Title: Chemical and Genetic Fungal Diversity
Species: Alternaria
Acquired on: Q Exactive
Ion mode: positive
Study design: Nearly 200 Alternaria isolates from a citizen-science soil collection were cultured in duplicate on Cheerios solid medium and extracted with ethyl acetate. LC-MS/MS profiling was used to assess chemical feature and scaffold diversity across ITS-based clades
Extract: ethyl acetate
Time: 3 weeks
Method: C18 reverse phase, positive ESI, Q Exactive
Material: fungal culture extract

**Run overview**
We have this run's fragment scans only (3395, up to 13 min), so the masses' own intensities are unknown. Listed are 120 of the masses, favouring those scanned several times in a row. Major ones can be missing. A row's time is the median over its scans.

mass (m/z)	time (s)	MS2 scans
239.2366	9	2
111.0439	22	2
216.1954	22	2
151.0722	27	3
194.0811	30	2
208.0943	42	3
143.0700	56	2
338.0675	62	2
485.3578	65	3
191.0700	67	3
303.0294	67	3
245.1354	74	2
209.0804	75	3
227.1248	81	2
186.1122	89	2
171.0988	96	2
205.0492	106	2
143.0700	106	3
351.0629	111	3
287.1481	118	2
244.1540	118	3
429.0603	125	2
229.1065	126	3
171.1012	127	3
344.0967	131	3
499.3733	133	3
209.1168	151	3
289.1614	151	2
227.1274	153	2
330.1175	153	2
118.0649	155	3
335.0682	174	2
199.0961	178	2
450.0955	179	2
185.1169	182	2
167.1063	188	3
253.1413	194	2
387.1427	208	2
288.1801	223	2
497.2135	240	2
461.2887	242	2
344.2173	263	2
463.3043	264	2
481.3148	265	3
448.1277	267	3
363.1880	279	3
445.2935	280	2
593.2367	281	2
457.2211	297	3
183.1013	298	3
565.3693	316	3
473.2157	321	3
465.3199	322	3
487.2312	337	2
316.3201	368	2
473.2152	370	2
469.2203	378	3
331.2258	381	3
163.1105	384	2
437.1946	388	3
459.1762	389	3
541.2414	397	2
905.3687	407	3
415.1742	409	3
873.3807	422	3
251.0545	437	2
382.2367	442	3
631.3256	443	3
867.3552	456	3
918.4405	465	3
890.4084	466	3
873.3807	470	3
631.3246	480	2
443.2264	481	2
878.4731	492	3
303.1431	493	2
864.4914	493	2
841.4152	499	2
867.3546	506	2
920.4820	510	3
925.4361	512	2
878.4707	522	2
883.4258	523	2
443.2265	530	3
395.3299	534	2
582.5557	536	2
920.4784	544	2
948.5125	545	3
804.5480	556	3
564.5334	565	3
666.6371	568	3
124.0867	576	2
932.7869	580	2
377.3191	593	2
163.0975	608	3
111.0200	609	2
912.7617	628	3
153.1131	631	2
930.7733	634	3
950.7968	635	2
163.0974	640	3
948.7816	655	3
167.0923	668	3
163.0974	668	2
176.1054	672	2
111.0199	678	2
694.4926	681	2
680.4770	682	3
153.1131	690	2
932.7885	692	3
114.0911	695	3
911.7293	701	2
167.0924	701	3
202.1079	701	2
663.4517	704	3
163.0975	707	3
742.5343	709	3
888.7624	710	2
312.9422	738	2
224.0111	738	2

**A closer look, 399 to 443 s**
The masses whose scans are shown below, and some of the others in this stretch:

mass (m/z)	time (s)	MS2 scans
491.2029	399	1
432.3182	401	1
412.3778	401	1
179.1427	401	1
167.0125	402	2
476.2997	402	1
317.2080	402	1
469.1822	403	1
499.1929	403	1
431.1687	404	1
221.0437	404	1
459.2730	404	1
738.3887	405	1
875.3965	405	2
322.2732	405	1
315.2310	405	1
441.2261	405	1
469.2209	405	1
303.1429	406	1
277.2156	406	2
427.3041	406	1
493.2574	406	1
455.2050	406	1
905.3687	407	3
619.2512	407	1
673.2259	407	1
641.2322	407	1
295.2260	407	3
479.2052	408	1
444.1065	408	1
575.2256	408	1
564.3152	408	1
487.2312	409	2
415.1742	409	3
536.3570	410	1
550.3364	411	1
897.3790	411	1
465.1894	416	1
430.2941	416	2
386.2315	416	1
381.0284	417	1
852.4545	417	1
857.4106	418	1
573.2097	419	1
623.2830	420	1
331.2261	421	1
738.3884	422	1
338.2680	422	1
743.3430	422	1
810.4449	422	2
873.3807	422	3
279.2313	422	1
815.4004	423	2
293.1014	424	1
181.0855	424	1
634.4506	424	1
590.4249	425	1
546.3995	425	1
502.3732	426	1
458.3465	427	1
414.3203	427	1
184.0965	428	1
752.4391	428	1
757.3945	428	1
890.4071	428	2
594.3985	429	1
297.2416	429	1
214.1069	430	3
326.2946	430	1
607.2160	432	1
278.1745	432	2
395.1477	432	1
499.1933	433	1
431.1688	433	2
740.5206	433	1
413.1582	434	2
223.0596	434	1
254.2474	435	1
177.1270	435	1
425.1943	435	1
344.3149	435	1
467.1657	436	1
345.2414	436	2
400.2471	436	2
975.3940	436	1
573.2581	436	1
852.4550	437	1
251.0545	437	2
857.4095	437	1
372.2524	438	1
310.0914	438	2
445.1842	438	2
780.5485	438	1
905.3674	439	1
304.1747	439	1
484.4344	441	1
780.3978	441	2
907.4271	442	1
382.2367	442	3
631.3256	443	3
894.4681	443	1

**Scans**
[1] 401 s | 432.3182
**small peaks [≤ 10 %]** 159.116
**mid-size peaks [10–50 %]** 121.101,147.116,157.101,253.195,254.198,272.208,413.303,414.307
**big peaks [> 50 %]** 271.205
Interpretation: Tentative composition C27H43O4+. What was isolated is the M+1 isotope of that ion.

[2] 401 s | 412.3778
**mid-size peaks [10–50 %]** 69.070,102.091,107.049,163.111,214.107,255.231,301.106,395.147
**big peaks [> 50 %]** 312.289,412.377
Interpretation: Tentative composition C25H50NO3+.
Peak formulas, by exact mass: 69.070 C5H9+ | 102.091 C5H12NO+ | 107.049 C7H7O+ | 163.111 C11H15O+ | 255.231 C16H31O2+ | 312.289 C19H38NO2+ | 412.377 precursor

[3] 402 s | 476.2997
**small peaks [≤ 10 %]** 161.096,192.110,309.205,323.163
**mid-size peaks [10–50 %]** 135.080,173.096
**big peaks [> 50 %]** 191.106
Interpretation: Likely CCCCOCCOCC(O)COc1ccc(C(C)(C)c2ccc(OCC3CO3)cc2)cc1 (C27H38O6, [M+NH4]+). Likely class: Benzene and substituted derivatives.
Peak formulas, by exact mass: 135.080 C9H11O+ | 173.096 C12H13O+ | 191.106 C12H15O2+ (piece *C(C)(C)c1ccc(OCC2CO2)cc1) | 309.205 C18H29O4+ (piece *C(C)(C)c1ccc(OCC(O)COCCOCCCC)cc1)
Ranked candidates for C27H38O6 [M+NH4]+: CCCCOCCOCC(O)COc1ccc(C(C)(C)c2ccc(OCC3CO3)cc2)cc1: 0.78 | none of these: 0.22

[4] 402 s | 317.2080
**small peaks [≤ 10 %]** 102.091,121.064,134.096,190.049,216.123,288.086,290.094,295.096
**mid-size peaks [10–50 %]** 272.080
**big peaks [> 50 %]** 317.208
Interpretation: Tentative composition C18H30NaO3+. A better scan would help confirm this.

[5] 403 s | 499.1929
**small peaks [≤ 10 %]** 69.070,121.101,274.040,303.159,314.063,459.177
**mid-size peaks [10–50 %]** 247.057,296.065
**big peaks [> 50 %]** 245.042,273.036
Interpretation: C25H32NaO9+; most likely C25H32O9 as [M+Na]+. No structure assigned.
Peak formulas, by exact mass: 69.070 C5H9+ | 245.042 C11H10NaO5+ | 247.057 C11H12NaO5+ | 273.036 C12H10NaO6+ | 296.065 C15H13NaO5+•

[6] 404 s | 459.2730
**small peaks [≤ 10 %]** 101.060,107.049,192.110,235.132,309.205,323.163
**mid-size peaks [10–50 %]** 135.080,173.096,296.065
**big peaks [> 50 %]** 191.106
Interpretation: Comes out with scan 3, and together they fit one molecule, C27H38O6, as [M+NH4]+ there and [M+H]+ here. Likely CCCCOCCOCC(O)COc1ccc(C(C)(C)c2ccc(OCC3CO3)cc2)cc1 (C27H38O6, [M+H]+). Likely class: Benzene and substituted derivatives.
Peak formulas, by exact mass: 135.080 C9H11O+ | 173.096 C12H13O+ | 191.106 C12H15O2+ (piece *C(C)(C)c1ccc(OCC2CO2)cc1) | 235.132 C14H19O3+ | 309.205 C18H29O4+ (piece *C(C)(C)c1ccc(OCC(O)COCCOCCCC)cc1)
Ranked candidates for C27H38O6 [M+H]+: CCCCOCCOCC(O)COc1ccc(C(C)(C)c2ccc(OCC3CO3)cc2)cc1: 0.71 | none of these: 0.29

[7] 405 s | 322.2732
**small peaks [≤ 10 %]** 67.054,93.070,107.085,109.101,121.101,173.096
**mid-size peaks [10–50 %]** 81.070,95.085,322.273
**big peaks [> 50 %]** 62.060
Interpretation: Tentatively the lipid NAE 18:3 (C20H35NO2, [M+H]+).
Peak formulas, by exact mass: 62.060 C2H8NO+ | 67.054 C5H7+ | 81.070 C6H9+ | 93.070 C7H9+ | 95.085 C7H11+ | 107.085 C8H11+ | 109.101 C8H13+ | 173.096 C12H13O+ | 322.273 precursor

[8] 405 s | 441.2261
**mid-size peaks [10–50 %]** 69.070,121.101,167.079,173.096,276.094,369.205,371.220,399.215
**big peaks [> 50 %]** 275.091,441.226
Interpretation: Tentative composition C26H33O6+.
Peak formulas, by exact mass: 69.070 C5H9+ | 173.096 C12H13O+ | 275.091 C15H15O5+ | 369.205 C23H29O4+ | 371.220 C23H31O4+ | 399.215 C24H31O5+ | 441.226 precursor

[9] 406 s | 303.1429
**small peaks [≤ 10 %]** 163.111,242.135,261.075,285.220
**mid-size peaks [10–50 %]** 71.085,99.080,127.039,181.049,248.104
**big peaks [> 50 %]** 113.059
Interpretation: Ion formula C14H23O7+; adduct and structure open. A better scan would help confirm this.
Peak formulas, by exact mass: 71.085 C5H11+ | 99.080 C6H11O+ | 113.059 C6H9O2+ | 127.039 C6H7O3+ | 163.111 C11H15O+ | 248.104 C14H16O4+•

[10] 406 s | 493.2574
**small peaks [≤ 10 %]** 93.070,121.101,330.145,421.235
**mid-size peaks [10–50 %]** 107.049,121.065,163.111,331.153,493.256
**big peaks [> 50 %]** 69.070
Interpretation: Ranked ion formulas (unconfirmed): C30H37O6+ 0.85. If C30H37O6+: assigned product ions: 421.235 C27H33O4+, 331.153 C19H23O5+, 163.111 C11H15O+, 121.065 C8H9O+, 107.049 C7H7O+, 93.070 C7H9+, 69.070 C5H9+.

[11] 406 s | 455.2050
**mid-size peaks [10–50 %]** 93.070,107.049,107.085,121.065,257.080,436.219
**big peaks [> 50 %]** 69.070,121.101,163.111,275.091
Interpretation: C26H31O7+; most likely C26H30O7 as [M+H]+. No structure assigned.
Peak formulas, by exact mass: 69.070 C5H9+ | 93.070 C7H9+ | 107.049 C7H7O+ | 107.085 C8H11+ | 121.065 C8H9O+ | 163.111 C11H15O+ | 257.080 C15H13O4+ | 275.091 C15H15O5+
Ranked candidates for C26H30O7 [M+H]+: Bulgarialactone D, CCC(C)C=CC=CC=CC(=O)C=C(O)C1=C2CC3=C(COC(CO)C3)C(=O)C2(C)OC1=O: 0.38 | none of these: 0.62

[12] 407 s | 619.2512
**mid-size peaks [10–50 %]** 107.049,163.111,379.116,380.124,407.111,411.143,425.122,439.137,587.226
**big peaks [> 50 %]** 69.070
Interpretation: Precursor loses CH4O to 587.226. By mass alone: 163.111 C11H15O+, 107.049 C7H7O+, 69.070 C5H9+. Ranked ion formulas (unconfirmed): C27H43N2O12S+ 0.44.

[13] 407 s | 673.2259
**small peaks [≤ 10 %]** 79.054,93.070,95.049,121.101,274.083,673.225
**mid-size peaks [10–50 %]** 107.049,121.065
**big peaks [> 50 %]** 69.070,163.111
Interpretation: Ranked ion formulas (unconfirmed): C37H37O12+ 0.75. If right, neutral C37H36O12, [M+H]+. If C37H37O12+: assigned ions: 163.111 C11H15O+, 121.065 C8H9O+, 107.049 C7H7O+, 95.049 C6H7O+, 93.070 C7H9+, 79.054 C6H7+, 69.070 C5H9+.

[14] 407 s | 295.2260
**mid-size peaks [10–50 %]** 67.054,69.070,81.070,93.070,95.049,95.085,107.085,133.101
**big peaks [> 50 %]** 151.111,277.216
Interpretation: Tentatively the lipid FA 18:3;O (C18H30O3, [M+H]+).
Peak formulas, by exact mass: 67.054 C5H7+ | 69.070 C5H9+ | 81.070 C6H9+ | 93.070 C7H9+ | 95.049 C6H7O+ | 95.085 C7H11+ | 107.085 C8H11+ | 133.101 C10H13+ | 151.111 C10H15O+ | 277.216 C18H29O2+

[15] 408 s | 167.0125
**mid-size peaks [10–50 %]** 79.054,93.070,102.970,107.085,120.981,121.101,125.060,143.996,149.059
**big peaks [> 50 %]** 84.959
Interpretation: Tentative composition C11H3O2+. May be an in-source fragment. Some main peaks are unassigned, so the spectrum may be mixed.

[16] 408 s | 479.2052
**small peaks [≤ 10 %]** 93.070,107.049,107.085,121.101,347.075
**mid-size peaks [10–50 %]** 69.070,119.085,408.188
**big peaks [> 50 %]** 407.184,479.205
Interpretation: Likely bisorbibutenolide, CC=CC=CC(=O)C1C(C2(C)OC(=O)C(C)=C2O)C2C(=C(O)C=CC=CC)C(=O)C1(C)C(=O)C2(C)O (C28H32O8, [M+H-H2O]+). A better scan would help confirm this.
Peak formulas, by exact mass: 69.070 C5H9+ (piece *C=CC=CC) | 93.070 C7H9+ | 107.049 C7H7O+ | 107.085 C8H11+ | 119.085 C9H11+ | 407.184 C25H27O5+ | 479.205 precursor
Ranked candidates for C28H32O8 [M+H-H2O]+: bisorbibutenolide, CC=CC=CC(=O)C1C(C2(C)OC(=O)C(C)=C2O)C2C(=C(O)C=CC=CC)C(=O)C1(C)C(=O)C2(C)O: 0.71 | none of these: 0.29

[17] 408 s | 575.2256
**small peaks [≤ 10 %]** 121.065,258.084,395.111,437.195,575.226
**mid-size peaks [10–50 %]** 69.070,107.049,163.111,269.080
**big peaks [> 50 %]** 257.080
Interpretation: Ranked ion formulas (unconfirmed): C33H35O9+ 0.69. If right, neutral C33H34O9, [M+H]+. If C33H35O9+: peaks explained: 437.195 C26H29O6+, 395.111 C22H19O7+, 269.080 C16H13O4+, 257.080 C15H13O4+, 163.111 C11H15O+, 121.065 C8H9O+, 107.049 C7H7O+, 69.070 C5H9+.

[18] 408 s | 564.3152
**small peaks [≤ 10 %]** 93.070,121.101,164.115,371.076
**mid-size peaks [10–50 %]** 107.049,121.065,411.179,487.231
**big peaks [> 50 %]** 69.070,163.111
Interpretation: Ranked ion formulas (unconfirmed): C30H46NO9+ 0.58. If C30H46NO9+: peaks explained: 487.231 C27H35O8+, 163.111 C11H15O+, 121.065 C8H9O+, 107.049 C7H7O+, 93.070 C7H9+, 69.070 C5H9+.

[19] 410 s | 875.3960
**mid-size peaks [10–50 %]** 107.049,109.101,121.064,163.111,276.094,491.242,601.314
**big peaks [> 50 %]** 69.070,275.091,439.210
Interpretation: By mass alone: 163.111 C11H15O+, 121.064 C8H9O+, 109.101 C8H13+, 107.049 C7H7O+, 69.070 C5H9+.

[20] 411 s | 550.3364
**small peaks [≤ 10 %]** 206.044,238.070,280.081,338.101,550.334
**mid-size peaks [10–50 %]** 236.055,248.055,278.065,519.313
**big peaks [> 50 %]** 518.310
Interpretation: Tentative composition C30H48NO8+. A better scan would help confirm this.
Peak formulas, by exact mass: 206.044 C10H8NO4+ | 236.055 C11H10NO5+ | 238.070 C11H12NO5+ | 248.055 C12H10NO5+ | 278.065 C13H12NO6+ | 280.081 C13H14NO6+ | 518.310 C29H44NO7+ | 550.334 precursor

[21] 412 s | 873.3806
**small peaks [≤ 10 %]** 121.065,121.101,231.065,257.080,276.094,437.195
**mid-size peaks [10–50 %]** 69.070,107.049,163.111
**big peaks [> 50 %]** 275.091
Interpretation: By mass alone: 163.111 C11H15O+, 121.065 C8H9O+, 107.049 C7H7O+, 69.070 C5H9+.

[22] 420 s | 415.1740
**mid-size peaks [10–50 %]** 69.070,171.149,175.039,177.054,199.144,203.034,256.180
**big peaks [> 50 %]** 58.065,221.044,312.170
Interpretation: Ion formula C23H27O7+; adduct and structure open. A better scan would help confirm this.

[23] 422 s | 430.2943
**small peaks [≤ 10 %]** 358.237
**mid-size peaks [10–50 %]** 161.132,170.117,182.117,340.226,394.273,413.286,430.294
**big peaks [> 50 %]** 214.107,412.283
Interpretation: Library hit: C(=O)(c1c(O)c(C(C)CC)n(C)c1O)C1C2C(C)CC(C)CC2C=CC1C1(C)OC1C; C26H39NO4; [M+H]+.
Peak formulas, by exact mass: 161.132 C12H17+ | 170.117 C9H16NO2+ (piece *c1c(O)c(C(C)CC)n(C)c1O) | 182.117 C10H16NO2+ | 214.107 C10H16NO4+ | 340.226 C22H30NO2+ | 358.237 C22H32NO3+ (piece *C1C=CC2CC(C)CC(C)C2C1C(=O)c1c(O)c(C(C)CC)n(C)c1O) | 394.273 C26H36NO2+ | 412.283 C26H38NO3+ | 430.294 precursor

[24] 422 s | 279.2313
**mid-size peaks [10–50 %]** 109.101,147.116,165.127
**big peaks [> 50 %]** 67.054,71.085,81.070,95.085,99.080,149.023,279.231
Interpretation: Ion formula C18H31O2+; adduct and structure open.
Peak formulas, by exact mass: 67.054 C5H7+ | 71.085 C5H11+ | 81.070 C6H9+ | 95.085 C7H11+ | 99.080 C6H11O+ | 109.101 C8H13+ | 147.116 C11H15+ | 165.127 C11H17O+ | 279.231 precursor

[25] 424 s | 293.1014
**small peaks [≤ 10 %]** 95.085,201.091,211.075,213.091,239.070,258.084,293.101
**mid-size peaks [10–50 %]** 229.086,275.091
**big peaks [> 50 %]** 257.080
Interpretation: [M+H]+ of C15H16O6. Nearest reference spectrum Altenuene, COc1cc(O)c2c(c1)C1=CC(O)C(O)CC1(C)OC2=O; the fit is partial, so an isomer is as likely. Belongs to Organoheterocyclic compounds > Benzopyrans.
Peak formulas, by exact mass: 201.091 C13H13O2+ | 211.075 C14H11O2+ | 213.091 C14H13O2+ | 229.086 C14H13O3+ | 239.070 C15H11O3+ | 257.080 C15H13O4+ | 275.091 C15H15O5+ | 293.101 precursor

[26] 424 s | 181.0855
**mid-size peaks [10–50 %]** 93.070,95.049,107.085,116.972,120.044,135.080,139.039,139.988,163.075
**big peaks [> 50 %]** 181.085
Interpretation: Ion formula C10H13O3+; adduct and structure open.
Peak formulas, by exact mass: 93.070 C7H9+ | 95.049 C6H7O+ | 107.085 C8H11+ | 135.080 C9H11O+ | 139.039 C7H7O3+ | 163.075 C10H11O2+ | 181.085 precursor

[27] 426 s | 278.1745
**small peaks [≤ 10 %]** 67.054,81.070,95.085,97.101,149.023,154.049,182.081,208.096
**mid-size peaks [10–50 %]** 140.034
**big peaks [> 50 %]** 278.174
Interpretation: C16H24NO3+; most likely C16H23NO3 as [M+H]+. No structure assigned.
Peak formulas, by exact mass: 67.054 C5H7+ | 81.070 C6H9+ | 95.085 C7H11+ | 97.101 C7H13+ | 140.034 C6H6NO3+ | 149.023 C8H5O3+ | 154.049 C7H8NO3+ | 182.081 C9H12NO3+ | 208.096 C11H14NO3+ | 278.174 precursor
Ranked candidates for C16H23NO3 [M+H]+: Cordypyridone B, C=CC1(C)CC(C)CC(C)C1c1c(O)ccn(O)c1=O: 0.18 | CC1CC(C)C2c3c(ccn(O)c3=O)OC(C)C2(C)C1: 0.08 | Asperpyridone A, COn1ccc2c(c1=O)C1C(C)CC(C)CC1C(C)O2: 0.04 | Hypocrellutin A, CC1CC(C)C2c3c(ccn(O)c3=O)OC(C)(C1)C2C: 0.04 | Methyl pyridoxatin, C=CC1CC(C)CC(C)C1c1c(O)ccn(OC)c1=O: 0.03 | none of these: 0.63

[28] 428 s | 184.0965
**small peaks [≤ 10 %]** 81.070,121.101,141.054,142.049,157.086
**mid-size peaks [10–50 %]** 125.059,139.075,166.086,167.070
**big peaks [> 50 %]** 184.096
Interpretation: C9H14NO3+; most likely C9H13NO3 as [M+H]+. No structure assigned.
Peak formulas, by exact mass: 81.070 C6H9+ | 125.059 C7H9O2+ | 139.075 C8H11O2+ | 141.054 C7H9O3+ | 142.049 C6H8NO3+ | 157.086 C8H13O3+ | 166.086 C9H12NO2+ | 167.070 C9H11O3+ | 184.096 precursor
Ranked candidates for C9H13NO3 [M+H]+: 3-Aipta, CC(=O)C1=C(O)C(C(C)C)NC1=O: 0.15 | none of these: 0.85

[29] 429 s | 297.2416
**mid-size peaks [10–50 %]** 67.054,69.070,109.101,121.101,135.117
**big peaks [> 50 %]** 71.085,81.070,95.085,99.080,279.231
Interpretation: Ion formula C18H33O3+; adduct and structure open.
Peak formulas, by exact mass: 67.054 C5H7+ | 69.070 C5H9+ | 71.085 C5H11+ | 81.070 C6H9+ | 95.085 C7H11+ | 99.080 C6H11O+ | 109.101 C8H13+ | 135.117 C10H15+ | 279.231 C18H31O2+

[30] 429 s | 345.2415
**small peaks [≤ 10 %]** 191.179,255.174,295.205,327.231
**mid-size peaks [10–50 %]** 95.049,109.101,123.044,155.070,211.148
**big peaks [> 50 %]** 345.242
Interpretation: Ion formula C22H33O3+; adduct and structure open.
Peak formulas, by exact mass: 95.049 C6H7O+ | 109.101 C8H13+ | 123.044 C7H7O2+ | 155.070 C8H11O3+ | 191.179 C14H23+ | 211.148 C16H19+ | 255.174 C18H23O+ | 295.205 C21H27O+ | 327.231 C22H31O2+ | 345.242 precursor

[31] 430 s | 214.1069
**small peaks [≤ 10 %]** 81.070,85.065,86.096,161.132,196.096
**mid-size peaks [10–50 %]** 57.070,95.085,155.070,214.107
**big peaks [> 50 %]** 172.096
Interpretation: Ion formula C10H16NO4+; adduct and structure open.
Peak formulas, by exact mass: 57.070 C4H9+ | 81.070 C6H9+ | 85.065 C5H9O+ | 86.096 C5H12N+ | 95.085 C7H11+ | 155.070 C8H11O3+ | 172.096 C8H14NO3+ | 196.096 C10H14NO3+ | 214.107 precursor

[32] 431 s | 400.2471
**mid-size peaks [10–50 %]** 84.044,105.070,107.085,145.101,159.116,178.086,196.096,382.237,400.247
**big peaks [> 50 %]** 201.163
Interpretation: Level 3: C24H33NO4 | [M+H]+ | Altersetin or isomer | CC=CC=CC1C=CC2CC(C)CCC2C1(C)C(O)=C1C(=O)C(C(C)O)N=C1O The spectrum does not separate it from CC=CC=CC1C=CC2CC(C)CCC2C1(C)C(=O)c1c(O)[nH]c(C(C)O)c1O. (Organoheterocyclic compounds > Pyrrolines).
Peak formulas, by exact mass: 84.044 C4H6NO+ | 105.070 C8H9+ | 107.085 C8H11+ | 145.101 C11H13+ | 159.116 C12H15+ | 178.086 C10H12NO2+ | 196.096 C10H14NO3+ | 201.163 C15H21+ | 382.237 C24H32NO3+ | 400.247 precursor

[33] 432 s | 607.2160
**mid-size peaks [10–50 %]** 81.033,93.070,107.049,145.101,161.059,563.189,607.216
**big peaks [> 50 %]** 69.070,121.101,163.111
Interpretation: Tentative composition C33H35O11+.
Peak formulas, by exact mass: 69.070 C5H9+ | 81.033 C5H5O+ | 93.070 C7H9+ | 107.049 C7H7O+ | 145.101 C11H13+ | 161.059 C10H9O2+ | 163.111 C11H15O+ | 563.189 C31H31O10+ | 607.216 precursor

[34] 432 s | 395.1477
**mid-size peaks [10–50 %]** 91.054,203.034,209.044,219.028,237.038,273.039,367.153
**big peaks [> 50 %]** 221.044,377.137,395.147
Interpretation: Ion formula C23H23O6+; adduct and structure open. This ion alone may not settle the call.
Peak formulas, by exact mass: 91.054 C7H7+ | 203.034 C11H7O4+ | 209.044 C10H9O5+ | 219.028 C11H7O5+ | 221.044 C11H9O5+ | 237.038 C11H9O6+ | 273.039 C14H9O6+ | 367.153 C22H23O5+ | 377.137 C23H21O5+ | 395.147 precursor

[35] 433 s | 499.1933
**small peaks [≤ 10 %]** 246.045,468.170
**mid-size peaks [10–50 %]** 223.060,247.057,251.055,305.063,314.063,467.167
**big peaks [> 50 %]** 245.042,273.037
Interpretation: C25H32NaO9+; most likely C25H32O9 as [M+Na]+. No structure assigned.
Peak formulas, by exact mass: 223.060 C11H11O5+ | 245.042 C11H10NaO5+ | 247.057 C11H12NaO5+ | 251.055 C12H11O6+ | 273.037 C12H10NaO6+ | 305.063 C13H14NaO7+ | 314.063 C13H14O9+• | 467.167 C24H28NaO8+

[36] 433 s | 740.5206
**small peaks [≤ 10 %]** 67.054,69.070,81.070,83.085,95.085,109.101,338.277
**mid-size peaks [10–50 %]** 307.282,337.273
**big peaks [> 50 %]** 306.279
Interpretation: C41H75NO8P+; most likely C41H74NO8P as [M+H]+. No structure assigned. Likely class: Glycerophospholipids.
Peak formulas, by exact mass: 81.070 C6H9+ | 95.085 C7H11+ | 306.279 C20H36NO+ | 337.273 C21H37O3+

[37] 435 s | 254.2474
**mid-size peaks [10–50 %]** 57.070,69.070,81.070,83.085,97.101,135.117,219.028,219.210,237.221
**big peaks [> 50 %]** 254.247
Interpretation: C16H32NO+; most likely C16H31NO as [M+H]+. No structure assigned. Likely class: Fatty Acyls.
Peak formulas, by exact mass: 57.070 C4H9+ | 69.070 C5H9+ | 81.070 C6H9+ | 83.085 C6H11+ | 97.101 C7H13+ | 135.117 C10H15+ | 219.210 C16H27+ | 237.221 C16H29O+ | 254.247 precursor

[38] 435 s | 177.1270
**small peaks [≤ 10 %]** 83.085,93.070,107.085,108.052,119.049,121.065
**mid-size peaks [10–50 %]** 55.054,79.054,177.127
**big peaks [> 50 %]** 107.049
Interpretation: Ion formula C12H17O+; adduct and structure open.
Peak formulas, by exact mass: 55.054 C4H7+ | 79.054 C6H7+ | 83.085 C6H11+ | 93.070 C7H9+ | 107.049 C7H7O+ | 119.049 C8H7O+ | 121.065 C8H9O+ | 177.127 precursor

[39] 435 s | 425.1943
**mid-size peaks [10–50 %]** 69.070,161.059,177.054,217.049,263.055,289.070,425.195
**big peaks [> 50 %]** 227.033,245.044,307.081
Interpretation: Tentative composition C25H29O6+. The call may need more than this one scan.
Peak formulas, by exact mass: 69.070 C5H9+ | 161.059 C10H9O2+ | 177.054 C10H9O3+ | 217.049 C12H9O4+ | 227.033 C13H7O4+ | 245.044 C13H9O5+ | 263.055 C13H11O6+ | 289.070 C15H13O6+ | 425.195 precursor

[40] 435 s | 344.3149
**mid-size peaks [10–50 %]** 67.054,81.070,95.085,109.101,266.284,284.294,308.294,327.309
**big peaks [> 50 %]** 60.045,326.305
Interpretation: Probably Cer 20:0;O2, C20H41NO3, as [M+H]+.
Peak formulas, by exact mass: 60.045 C2H6NO+ | 67.054 C5H7+ | 81.070 C6H9+ | 95.085 C7H11+ | 109.101 C8H13+ | 266.284 C18H36N+ | 284.294 C18H38NO+ | 308.294 C20H38NO+ | 326.305 C20H40NO2+

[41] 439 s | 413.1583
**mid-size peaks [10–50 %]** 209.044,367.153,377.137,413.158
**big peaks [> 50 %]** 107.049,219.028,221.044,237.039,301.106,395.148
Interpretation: Ion formula C23H25O7+; adduct and structure open.
Peak formulas, by exact mass: 107.049 C7H7O+ | 209.044 C10H9O5+ | 219.028 C11H7O5+ | 221.044 C11H9O5+ | 237.039 C11H9O6+ | 301.106 C17H17O5+ | 367.153 C22H23O5+ | 377.137 C23H21O5+ | 395.148 C23H23O6+ | 413.158 precursor

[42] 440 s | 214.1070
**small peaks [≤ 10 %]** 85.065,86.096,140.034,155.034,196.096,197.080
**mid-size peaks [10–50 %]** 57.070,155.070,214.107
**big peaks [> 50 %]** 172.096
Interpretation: Ion formula C10H16NO4+; adduct and structure open.
Peak formulas, by exact mass: 57.070 C4H9+ | 85.065 C5H9O+ | 86.096 C5H12N+ | 140.034 C6H6NO3+ | 155.034 C7H7O4+ | 155.070 C8H11O3+ | 172.096 C8H14NO3+ | 196.096 C10H14NO3+ | 214.107 precursor

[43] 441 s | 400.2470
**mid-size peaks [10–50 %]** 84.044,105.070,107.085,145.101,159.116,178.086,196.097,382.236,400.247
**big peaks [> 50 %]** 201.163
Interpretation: Neutral formula C24H33NO4 ([M+H]+); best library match Altersetin, SMILES CC=CC=CC1C=CC2CC(C)CCC2C1(C)C(O)=C1C(=O)C(C(C)O)N=C1O. Alternative with the same formula: CC=CC=CC1C=CC2CC(C)CCC2C1(C)C(=O)c1c(O)[nH]c(C(C)O)c1O. Class: Organoheterocyclic compounds / Pyrrolines.
Peak formulas, by exact mass: 84.044 C4H6NO+ | 105.070 C8H9+ | 107.085 C8H11+ | 145.101 C11H13+ | 159.116 C12H15+ | 178.086 C10H12NO2+ | 196.097 C10H14NO3+ | 201.163 C15H21+ | 382.236 C24H32NO3+ | 400.247 precursor

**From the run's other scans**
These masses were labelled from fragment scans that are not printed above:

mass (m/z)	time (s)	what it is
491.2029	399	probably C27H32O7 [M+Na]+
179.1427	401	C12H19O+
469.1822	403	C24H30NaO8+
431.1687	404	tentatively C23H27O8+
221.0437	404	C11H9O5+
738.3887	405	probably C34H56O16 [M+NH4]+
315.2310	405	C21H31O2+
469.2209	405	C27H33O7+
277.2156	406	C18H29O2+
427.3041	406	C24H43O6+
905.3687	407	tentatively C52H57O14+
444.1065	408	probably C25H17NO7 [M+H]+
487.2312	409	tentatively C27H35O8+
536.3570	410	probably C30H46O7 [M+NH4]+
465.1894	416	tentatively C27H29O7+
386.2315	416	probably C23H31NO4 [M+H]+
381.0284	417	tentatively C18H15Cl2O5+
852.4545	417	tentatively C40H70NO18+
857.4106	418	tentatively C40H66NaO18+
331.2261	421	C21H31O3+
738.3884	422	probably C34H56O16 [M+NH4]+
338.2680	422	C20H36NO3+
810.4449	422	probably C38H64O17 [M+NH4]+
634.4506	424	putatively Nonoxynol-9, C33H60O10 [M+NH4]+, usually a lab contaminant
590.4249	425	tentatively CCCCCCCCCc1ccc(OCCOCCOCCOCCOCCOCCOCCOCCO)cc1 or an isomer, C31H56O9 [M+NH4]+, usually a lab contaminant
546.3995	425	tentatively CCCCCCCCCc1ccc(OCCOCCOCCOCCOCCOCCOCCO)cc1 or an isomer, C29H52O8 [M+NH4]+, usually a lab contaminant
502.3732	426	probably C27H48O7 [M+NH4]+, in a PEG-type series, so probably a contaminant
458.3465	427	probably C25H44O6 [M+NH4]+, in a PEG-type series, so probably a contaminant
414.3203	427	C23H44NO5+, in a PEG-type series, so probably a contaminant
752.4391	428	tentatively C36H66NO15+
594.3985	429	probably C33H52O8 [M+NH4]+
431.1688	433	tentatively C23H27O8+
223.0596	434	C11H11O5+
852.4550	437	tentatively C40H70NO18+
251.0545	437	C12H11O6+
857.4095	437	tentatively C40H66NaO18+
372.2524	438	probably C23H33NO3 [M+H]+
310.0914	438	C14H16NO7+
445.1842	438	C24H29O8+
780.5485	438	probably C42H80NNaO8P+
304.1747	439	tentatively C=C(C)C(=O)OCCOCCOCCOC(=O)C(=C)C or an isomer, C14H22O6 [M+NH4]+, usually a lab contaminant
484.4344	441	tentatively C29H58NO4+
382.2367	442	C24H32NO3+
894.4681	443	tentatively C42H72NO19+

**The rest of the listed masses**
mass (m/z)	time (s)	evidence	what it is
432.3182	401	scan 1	perhaps an isotope peak of C27H43O4+
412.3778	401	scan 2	tentatively C25H50NO3+
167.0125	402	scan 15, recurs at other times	tentatively C11H3O2+ (the spectrum may be mixed) (perhaps background, or a peak's tail)
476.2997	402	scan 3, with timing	probably [M+NH4]+ of the molecule that gives 459.2730 (C27H38O6), usually a lab contaminant
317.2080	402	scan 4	tentatively C18H30NaO3+
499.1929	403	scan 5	probably C25H32O9 [M+Na]+
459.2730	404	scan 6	likely CCCCOCCOCC(O)COc1ccc(C(C)(C)c2ccc(OCC3CO3)cc2)cc1, C27H38O6 [M+H]+, usually a lab contaminant
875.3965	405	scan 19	unknown
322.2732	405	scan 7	tentatively NAE 18:3, C20H35NO2 [M+H]+
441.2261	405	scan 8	tentatively C26H33O6+
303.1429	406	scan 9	probably C14H23O7+
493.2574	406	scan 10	unknown
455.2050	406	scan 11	probably C26H30O7 [M+H]+
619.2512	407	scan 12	unknown
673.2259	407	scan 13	unknown
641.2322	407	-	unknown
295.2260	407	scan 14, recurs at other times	tentatively FA 18:3;O, C18H30O3 [M+H]+ (perhaps background, or a peak's tail)
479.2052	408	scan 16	likely bisorbibutenolide, C28H32O8 [M+H-H2O]+
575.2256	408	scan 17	unknown
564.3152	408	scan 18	unknown
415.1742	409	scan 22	probably C23H27O7+
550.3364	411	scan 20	tentatively C30H48NO8+
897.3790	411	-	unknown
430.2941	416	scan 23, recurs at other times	putatively CCC(C)c1c(O)c(C(=O)C2C3C(C)CC(C)CC3C=CC2C2(C)OC2C)c(O)n1C, C26H39NO4 [M+H]+ (perhaps background, or a peak's tail)
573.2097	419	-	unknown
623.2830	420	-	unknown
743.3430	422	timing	probably [M+Na]+ of the molecule that gives 738.3884 (C34H56O16)
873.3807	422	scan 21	unknown
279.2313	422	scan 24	C18H31O2+
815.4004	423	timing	probably [M+Na]+ of the molecule that gives 810.4449 (C38H64O17)
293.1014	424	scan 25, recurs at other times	tentatively Altenuene or an isomer, C15H16O6 [M+H]+ (perhaps background, or a peak's tail)
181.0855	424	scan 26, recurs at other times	C10H13O3+ (perhaps background, or a peak's tail)
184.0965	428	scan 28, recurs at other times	probably C9H13NO3 [M+H]+ (perhaps background, or a peak's tail)
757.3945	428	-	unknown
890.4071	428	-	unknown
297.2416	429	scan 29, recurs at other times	C18H33O3+ (perhaps background, or a peak's tail)
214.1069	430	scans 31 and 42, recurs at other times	C10H16NO4+ (perhaps background, or a peak's tail)
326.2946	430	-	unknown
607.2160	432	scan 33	tentatively C33H35O11+
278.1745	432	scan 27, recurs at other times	probably C16H23NO3 [M+H]+ (perhaps background, or a peak's tail)
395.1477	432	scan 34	probably C23H23O6+
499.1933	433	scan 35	probably C25H32O9 [M+Na]+
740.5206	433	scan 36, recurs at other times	probably C41H74NO8P [M+H]+ (perhaps background, or a peak's tail)
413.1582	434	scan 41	C23H25O7+
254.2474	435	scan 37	probably C16H31NO [M+H]+
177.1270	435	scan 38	C12H17O+
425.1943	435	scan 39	tentatively C25H29O6+
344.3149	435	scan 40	likely Cer 20:0;O2, C20H41NO3 [M+H]+
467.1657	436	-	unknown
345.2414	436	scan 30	C22H33O3+
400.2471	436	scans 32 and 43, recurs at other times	putatively Altersetin or an isomer, C24H33NO4 [M+H]+ (perhaps background, or a peak's tail)
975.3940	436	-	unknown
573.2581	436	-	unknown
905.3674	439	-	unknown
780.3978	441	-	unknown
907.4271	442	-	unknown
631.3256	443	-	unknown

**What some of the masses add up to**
- At 404 s, 2 masses probably come from one molecule, likely CCCCOCCOCC(O)COc1ccc(C(C)(C)c2ccc(OCC3CO3)cc2)cc1 (C27H38O6), usually a lab contaminant: 459.2730 [M+H]+ and 476.2997 [M+NH4]+.
- At 422 s, 2 masses probably come from one molecule, C34H56O16: 738.3884 [M+NH4]+ and 743.3430 [M+Na]+.
- At 422 s, 2 masses probably come from one molecule, C38H64O17: 810.4449 [M+NH4]+ and 815.4004 [M+Na]+.